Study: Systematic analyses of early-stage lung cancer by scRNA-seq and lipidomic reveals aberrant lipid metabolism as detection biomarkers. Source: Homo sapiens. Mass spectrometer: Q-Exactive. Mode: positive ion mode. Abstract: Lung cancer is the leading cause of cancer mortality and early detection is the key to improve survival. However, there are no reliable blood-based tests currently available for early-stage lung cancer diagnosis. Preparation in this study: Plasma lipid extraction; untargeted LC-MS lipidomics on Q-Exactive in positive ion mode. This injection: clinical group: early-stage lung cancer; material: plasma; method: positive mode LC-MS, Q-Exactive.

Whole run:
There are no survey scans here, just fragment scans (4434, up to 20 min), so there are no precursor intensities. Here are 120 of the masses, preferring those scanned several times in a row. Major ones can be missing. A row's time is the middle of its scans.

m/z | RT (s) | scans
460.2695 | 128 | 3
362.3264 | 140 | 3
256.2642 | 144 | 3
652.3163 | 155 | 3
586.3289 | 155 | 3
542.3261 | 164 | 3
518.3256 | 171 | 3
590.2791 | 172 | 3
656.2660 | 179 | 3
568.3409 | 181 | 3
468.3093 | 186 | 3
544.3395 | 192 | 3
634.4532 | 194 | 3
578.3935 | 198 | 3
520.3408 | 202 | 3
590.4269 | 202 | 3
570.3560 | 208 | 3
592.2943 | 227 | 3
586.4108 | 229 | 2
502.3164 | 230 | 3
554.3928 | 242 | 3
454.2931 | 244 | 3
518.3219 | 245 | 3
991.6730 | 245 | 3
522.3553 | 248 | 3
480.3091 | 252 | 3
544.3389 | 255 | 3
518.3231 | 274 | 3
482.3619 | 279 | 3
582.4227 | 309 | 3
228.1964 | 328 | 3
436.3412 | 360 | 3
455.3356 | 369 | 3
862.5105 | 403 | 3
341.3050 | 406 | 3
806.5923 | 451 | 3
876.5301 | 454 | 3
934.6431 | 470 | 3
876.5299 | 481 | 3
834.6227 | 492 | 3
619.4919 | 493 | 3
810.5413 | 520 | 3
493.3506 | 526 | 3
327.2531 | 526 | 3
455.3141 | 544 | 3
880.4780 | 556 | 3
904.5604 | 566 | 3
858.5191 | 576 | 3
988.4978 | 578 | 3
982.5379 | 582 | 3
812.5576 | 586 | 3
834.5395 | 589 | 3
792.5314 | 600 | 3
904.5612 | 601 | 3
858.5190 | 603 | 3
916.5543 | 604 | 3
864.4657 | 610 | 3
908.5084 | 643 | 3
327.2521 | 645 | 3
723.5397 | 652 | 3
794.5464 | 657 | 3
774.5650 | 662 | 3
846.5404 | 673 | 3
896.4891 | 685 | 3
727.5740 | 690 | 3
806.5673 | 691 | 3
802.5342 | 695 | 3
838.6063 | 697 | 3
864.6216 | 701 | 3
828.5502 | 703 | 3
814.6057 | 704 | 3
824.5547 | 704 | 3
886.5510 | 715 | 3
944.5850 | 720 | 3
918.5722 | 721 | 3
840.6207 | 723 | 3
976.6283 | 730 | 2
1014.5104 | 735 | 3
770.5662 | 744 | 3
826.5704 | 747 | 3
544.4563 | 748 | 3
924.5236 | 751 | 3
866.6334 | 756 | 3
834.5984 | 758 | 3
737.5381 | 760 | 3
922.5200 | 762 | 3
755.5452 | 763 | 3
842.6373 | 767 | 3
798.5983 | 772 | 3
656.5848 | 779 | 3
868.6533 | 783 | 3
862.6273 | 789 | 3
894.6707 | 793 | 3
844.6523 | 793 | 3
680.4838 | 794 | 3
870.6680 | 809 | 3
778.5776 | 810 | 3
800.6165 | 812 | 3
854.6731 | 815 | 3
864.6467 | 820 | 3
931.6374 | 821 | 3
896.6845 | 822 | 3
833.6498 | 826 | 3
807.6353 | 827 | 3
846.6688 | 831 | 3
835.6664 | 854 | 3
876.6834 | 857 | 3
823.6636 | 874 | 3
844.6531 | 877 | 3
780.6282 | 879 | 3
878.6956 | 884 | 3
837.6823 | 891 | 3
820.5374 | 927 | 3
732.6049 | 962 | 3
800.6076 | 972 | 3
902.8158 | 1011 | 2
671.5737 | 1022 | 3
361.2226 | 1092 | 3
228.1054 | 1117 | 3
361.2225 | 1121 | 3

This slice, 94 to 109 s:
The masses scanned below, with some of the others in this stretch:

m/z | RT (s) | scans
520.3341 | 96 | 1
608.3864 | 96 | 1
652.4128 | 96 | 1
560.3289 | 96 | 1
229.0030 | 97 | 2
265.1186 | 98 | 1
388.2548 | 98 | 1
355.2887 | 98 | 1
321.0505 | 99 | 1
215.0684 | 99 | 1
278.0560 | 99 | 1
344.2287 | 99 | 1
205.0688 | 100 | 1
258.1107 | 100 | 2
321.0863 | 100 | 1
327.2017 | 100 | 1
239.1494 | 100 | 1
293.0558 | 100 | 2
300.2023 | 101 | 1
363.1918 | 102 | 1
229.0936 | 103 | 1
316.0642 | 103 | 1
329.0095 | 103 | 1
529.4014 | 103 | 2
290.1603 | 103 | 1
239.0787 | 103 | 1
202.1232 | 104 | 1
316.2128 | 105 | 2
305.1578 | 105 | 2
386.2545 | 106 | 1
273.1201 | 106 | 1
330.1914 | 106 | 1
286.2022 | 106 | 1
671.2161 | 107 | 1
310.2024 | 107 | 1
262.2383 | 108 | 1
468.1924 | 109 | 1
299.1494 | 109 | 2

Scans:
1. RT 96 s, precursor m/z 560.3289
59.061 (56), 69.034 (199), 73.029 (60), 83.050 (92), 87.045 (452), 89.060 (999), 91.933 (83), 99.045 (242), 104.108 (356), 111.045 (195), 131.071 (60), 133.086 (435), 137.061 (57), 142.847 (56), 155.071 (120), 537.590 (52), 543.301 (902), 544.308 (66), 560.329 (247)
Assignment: The ion is C24H50NO13+.
Assigned peaks: 560.329 C24H50NO13+ (precursor); 543.301 C24H47O13+; 155.071 C8H11O3+; 137.061 C8H9O2+; 133.086 C6H13O3+; 131.071 C6H11O3+; 111.045 C6H7O2+; 99.045 C5H7O2+; 89.060 C4H9O2+; 87.045 C4H7O2+; 83.050 C5H7O+; 73.029 C3H5O2+; 69.034 C4H5O+

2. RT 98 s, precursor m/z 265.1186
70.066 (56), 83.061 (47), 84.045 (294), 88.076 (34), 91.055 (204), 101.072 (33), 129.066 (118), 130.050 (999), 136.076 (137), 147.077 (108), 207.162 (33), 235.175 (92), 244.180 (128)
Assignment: Level 2: Phenylacetylglutamine | C13H16N2O4 | [M+H]+ | NC(=O)CCC(NC(=O)Cc1ccccc1)C(=O)O A positional isomer or stereoisomer could give the same spectrum. (Carboxylic acids and derivatives).
Assigned peaks: 147.077 C5H11N2O3+ from *NC(CCC(N)=O)C(=O)O; 136.076 C8H10NO+ from *NC(=O)Cc1ccccc1; 130.050 C5H8NO3+ from *C(CCC(N)=O)C(=O)O; 129.066 C5H9N2O2+; 101.072 C4H9N2O+; 91.055 C7H7+ benzyl/tropylium; 84.045 C4H6NO+; 83.061 C4H7N2+

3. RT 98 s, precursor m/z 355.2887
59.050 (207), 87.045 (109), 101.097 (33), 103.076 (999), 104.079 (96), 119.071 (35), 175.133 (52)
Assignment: Likely formula C17H36O6 ([M+NH4]+, ion C17H40NO6+). The selected precursor is its M+1 isotope peak.

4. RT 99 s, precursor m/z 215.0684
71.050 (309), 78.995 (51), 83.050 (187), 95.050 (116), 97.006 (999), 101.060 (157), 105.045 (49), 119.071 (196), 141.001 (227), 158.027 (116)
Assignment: Likely formula C6H15O6P ([M+H]+, ion C6H16O6P+). Class: Organic phosphonic acids and derivatives.
Assigned peaks: 119.071 C5H11O3+; 101.060 C5H9O2+; 97.006 CH6O3P+; 95.050 C6H7O+; 83.050 C5H7O+; 71.050 C4H7O+
Ranked candidates for C6H15O6P [M+H]+: CP(=O)(O)OCC(CO)(CO)CO (in silico) (19%); CC(O)(CO)C(O)COP(C)(=O)O (3%); none of these (78%)

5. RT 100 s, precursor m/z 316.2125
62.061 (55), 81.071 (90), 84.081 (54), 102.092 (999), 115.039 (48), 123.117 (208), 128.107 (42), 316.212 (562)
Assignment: Likely formula C16H29NO5 ([M+H]+, ion C16H30NO5+). Class: Fatty Acyls.
Assigned peaks: 316.212 C16H30NO5+ (precursor); 128.107 C7H14NO+; 123.117 C9H15+; 115.039 C5H7O3+; 102.092 C5H12NO+; 84.081 C5H10N+; 81.071 C6H9+; 62.061 C2H8NO+
Ranked candidates for C16H29NO5 [M+H]+: COC(=O)CCC(=O)OCCN1C(C)(C)CC(O)CC1(C)C (11%); CC1(C)CC(OC(=O)CCCC(=O)O)CC(C)(C)N1CCO (in silico) (3%); COC(=O)CCC(=O)OC1CC(C)(C)N(CCO)C(C)(C)C1 (in silico) (3%); none of these (83%)

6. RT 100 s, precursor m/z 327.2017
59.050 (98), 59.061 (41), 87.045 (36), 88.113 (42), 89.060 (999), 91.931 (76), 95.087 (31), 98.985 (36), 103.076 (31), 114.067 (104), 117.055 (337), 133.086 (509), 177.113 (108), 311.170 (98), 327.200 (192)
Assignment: heptaethylene glycol, OCCOCCOCCOCCOCCOCCOCCO; C14H30O8, [M+H]+. No standard was run. Class: Organooxygen compounds.
Assigned peaks: 327.200 C14H31O8+ (precursor); 311.170 C13H27O8+; 177.113 C8H17O4+ from *CCOCCOCCOCCO; 133.086 C6H13O3+ from *CCOCCOCCO; 117.055 C5H9O3+; 89.060 C4H9O2+ from *CCOCCO; 59.050 C3H7O+
Ranked candidates for C14H30O8 [M+H]+: heptaethylene glycol, OCCOCCOCCOCCOCCOCCOCCO (92%); none of these (8%)

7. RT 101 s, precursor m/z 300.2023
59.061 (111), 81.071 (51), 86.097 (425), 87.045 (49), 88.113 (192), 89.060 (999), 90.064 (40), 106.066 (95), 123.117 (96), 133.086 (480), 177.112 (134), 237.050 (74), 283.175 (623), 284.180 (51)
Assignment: The ion is C12H30NO7+.
Assigned peaks: 283.175 C12H27O7+; 133.086 C6H13O3+; 123.117 C9H15+; 89.060 C4H9O2+; 87.045 C4H7O2+; 81.071 C6H9+

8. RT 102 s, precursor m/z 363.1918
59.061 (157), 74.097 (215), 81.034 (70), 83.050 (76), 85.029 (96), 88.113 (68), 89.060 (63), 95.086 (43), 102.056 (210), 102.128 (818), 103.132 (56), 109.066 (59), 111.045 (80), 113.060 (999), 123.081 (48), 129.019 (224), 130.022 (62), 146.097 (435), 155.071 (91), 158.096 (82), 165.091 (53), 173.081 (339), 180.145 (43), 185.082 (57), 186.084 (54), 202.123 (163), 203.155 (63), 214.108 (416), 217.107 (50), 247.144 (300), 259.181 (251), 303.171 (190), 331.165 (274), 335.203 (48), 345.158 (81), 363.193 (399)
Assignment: [M+H]+ of C19H26N2O5, probably Remifentanil Acid, CCC(=O)N(c1ccccc1)C1(C(=O)OC)CCN(CCC(=O)O)CC1. Class: Piperidines.
Assigned peaks: 363.193 C19H27N2O5+ (precursor); 331.165 C18H23N2O4+; 303.171 C17H23N2O3+; 259.181 C16H23N2O+; 247.144 C14H19N2O2+; 217.107 C10H17O5+; 214.108 C10H16NO4+ from *C1(C(=O)OC)CCN(CCC(=O)O)CC1; 203.155 C13H19N2+; 202.123 C13H16NO+; 185.082 C9H13O4+; 173.081 C8H13O4+; 165.091 C10H13O2+; 155.071 C8H11O3+; 146.097 C10H12N+; 129.019 C5H5O4+; 123.081 C8H11O+; 113.060 C6H9O2+; 111.045 C6H7O2+; 109.066 C7H9O+; 102.128 C6H16N+; 102.056 C4H8NO2+; 95.086 C7H11+; 88.113 C5H14N+; 85.029 C4H5O2+; 83.050 C5H7O+; 81.034 C5H5O+; 74.097 C4H12N+; 59.061 C2H7N2+
Ranked candidates for C19H26N2O5 [M+H]+: Remifentanil Acid, CCC(=O)N(c1ccccc1)C1(C(=O)OC)CCN(CCC(=O)O)CC1 (82%); none of these (18%)

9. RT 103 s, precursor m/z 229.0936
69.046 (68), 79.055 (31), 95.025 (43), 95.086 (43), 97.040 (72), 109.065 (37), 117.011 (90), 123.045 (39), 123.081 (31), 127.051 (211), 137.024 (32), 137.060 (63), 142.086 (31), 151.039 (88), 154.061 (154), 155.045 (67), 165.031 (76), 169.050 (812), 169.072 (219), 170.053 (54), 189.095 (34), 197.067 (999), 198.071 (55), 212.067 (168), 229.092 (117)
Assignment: Likely formula C8H12N4O4 ([M+H]+, ion C8H13N4O4+).
Assigned peaks: 229.092 C8H13N4O4+ (precursor); 212.067 C8H10N3O4+; 197.067 C7H9N4O3+; 169.072 C6H9N4O2+; 165.031 C7H5N2O3+; 155.045 C6H7N2O3+; 154.061 C6H8N3O2+; 127.051 C5H7N2O2+; 97.040 C4H5N2O+; 95.025 C4H3N2O+; 69.046 C3H5N2+

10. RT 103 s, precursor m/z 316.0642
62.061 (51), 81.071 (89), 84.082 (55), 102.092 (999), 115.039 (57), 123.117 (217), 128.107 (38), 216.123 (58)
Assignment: Ranked ion formulas (unconfirmed): C10H15NNaO9+ 0.55. The first would be C10H15NO9 as [M+Na]+. Under C10H15NNaO9+: fragment formulas: 115.039 C5H7O3+, 102.092 C5H12NO+, 84.082 C5H10N+, 81.071 C6H9+, 62.061 C2H8NO+. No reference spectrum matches.

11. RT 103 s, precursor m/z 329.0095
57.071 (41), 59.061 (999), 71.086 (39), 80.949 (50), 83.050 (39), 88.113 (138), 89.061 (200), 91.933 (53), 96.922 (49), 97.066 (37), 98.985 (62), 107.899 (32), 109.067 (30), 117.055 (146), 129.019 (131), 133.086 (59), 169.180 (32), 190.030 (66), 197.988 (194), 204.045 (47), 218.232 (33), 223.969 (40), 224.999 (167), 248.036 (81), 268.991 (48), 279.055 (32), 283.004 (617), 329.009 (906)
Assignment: Mass differences fit CH2O2 to 283.004. Ranked ion formulas (unconfirmed): C13H11Cl2N2O4+ 0.54. The first would be C13H10Cl2N2O4 as [M+H]+. Under C13H11Cl2N2O4+: peaks explained: 283.004 C12H9Cl2N2O2+, 268.991 C11H7Cl2N2O2+, 224.999 C10H7Cl2N2+, 197.988 C9H6Cl2N+, 129.019 C5H5O4+, 117.055 C5H9O3+, 98.985 CH4ClO3+, 59.061 C2H7N2+. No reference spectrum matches.

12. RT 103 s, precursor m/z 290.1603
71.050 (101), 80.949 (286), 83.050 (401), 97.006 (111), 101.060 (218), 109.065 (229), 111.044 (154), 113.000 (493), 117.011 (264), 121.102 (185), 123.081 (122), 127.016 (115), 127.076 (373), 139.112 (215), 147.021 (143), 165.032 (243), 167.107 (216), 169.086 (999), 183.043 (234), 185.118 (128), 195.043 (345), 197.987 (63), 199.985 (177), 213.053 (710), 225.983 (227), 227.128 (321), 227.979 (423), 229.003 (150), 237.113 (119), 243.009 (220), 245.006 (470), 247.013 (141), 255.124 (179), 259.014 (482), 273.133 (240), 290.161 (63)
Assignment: Best ion formula, uncertain: C13H24NO6+. Some main peaks are unassigned, so the spectrum may be mixed.

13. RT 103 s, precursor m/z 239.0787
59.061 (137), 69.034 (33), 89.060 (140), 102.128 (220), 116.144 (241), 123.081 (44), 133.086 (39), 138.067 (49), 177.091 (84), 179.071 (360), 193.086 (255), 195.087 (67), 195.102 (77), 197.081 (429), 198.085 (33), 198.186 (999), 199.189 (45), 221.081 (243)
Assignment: Fragments with one fitting formula: 102.128 C6H16N+, 89.060 C4H9O2+, 59.061 C2H7N2+. No confident formula. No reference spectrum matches.

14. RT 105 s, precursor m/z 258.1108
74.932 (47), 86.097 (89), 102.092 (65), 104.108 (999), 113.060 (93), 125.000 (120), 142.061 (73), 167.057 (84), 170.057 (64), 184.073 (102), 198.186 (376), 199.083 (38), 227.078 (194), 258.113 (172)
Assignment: The ion is C8H21NO6P+. Class: Glycerophospholipids.
Assigned peaks: 258.113 C8H21NO6P+ (precursor); 184.073 C5H15NO4P+; 125.000 C2H6O4P+; 113.060 C6H9O2+; 104.108 C5H14NO+; 102.092 C5H12NO+; 86.097 C5H12N+

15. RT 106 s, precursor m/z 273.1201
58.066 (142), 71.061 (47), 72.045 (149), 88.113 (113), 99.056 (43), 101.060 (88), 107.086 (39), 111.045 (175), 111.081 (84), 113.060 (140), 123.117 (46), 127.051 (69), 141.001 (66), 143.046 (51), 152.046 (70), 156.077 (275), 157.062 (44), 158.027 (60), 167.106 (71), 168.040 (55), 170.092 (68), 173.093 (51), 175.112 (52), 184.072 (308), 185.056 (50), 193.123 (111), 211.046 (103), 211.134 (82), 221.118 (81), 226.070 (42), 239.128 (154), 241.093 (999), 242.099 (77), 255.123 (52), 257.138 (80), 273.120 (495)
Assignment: Fragments with one fitting formula: 168.040 C6H6N3O3+, 88.113 C5H14N+, 72.045 C3H6NO+, 58.066 C3H8N+. No confident formula. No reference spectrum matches.

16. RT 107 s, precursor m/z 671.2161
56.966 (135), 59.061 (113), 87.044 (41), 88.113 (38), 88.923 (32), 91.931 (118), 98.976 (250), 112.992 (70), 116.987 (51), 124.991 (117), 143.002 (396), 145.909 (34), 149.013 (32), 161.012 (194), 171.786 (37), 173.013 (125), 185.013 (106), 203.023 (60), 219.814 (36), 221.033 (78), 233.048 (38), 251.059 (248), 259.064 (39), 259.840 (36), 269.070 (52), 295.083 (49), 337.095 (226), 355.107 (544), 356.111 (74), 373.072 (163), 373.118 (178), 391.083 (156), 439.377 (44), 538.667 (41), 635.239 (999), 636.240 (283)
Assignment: Mass differences fit HCl to 635.239. Fragments with one fitting formula: 59.061 C2H7N2+. No confident formula. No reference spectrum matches.

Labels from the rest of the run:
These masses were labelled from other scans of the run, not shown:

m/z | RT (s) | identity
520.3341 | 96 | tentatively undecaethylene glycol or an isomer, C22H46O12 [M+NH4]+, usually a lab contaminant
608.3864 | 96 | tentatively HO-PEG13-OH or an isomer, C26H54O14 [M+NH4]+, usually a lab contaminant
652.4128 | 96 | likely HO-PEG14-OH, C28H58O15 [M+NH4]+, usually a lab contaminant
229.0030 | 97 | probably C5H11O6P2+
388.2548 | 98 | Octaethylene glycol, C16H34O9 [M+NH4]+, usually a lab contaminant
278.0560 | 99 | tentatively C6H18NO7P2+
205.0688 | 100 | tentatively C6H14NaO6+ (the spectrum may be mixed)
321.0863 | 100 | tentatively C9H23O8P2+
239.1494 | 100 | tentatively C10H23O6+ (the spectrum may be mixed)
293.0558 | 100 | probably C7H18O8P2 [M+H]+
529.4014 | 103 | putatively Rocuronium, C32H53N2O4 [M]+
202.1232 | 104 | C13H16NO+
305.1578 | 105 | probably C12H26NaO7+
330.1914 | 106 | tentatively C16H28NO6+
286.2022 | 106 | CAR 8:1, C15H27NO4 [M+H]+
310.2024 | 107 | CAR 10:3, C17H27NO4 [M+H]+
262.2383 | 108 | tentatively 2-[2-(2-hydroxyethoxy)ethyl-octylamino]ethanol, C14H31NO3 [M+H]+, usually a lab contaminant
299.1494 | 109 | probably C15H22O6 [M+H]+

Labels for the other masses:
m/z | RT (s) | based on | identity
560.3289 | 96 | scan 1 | C24H50NO13+
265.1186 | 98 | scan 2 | putatively Phenylacetylglutamine, C13H16N2O4 [M+H]+
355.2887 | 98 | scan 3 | perhaps an isotope peak of C17H40NO6+
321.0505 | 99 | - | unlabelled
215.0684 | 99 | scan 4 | probably C6H15O6P [M+H]+
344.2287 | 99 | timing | probably [M+NH4]+ of the molecule that gives 327.2017 (heptaethylene glycol), usually a lab contaminant
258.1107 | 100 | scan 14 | C8H21NO6P+
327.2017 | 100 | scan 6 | heptaethylene glycol, C14H30O8 [M+H]+, usually a lab contaminant
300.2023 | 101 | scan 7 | C12H30NO7+
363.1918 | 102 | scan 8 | likely Remifentanil Acid, C19H26N2O5 [M+H]+
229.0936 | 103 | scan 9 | probably C8H12N4O4 [M+H]+
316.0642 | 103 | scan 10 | unlabelled
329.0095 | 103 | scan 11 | unlabelled
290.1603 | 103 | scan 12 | tentatively C13H24NO6+ (the spectrum may be mixed)
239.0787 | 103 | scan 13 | unlabelled
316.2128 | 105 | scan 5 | probably C16H29NO5 [M+H]+
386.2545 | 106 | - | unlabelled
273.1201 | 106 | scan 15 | unlabelled
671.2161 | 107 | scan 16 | unlabelled
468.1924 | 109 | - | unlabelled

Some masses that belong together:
- At 100 s, 2 masses probably come from one molecule, heptaethylene glycol (C14H30O8), usually a lab contaminant: 327.2017 [M+H]+ and 344.2287 [M+NH4]+.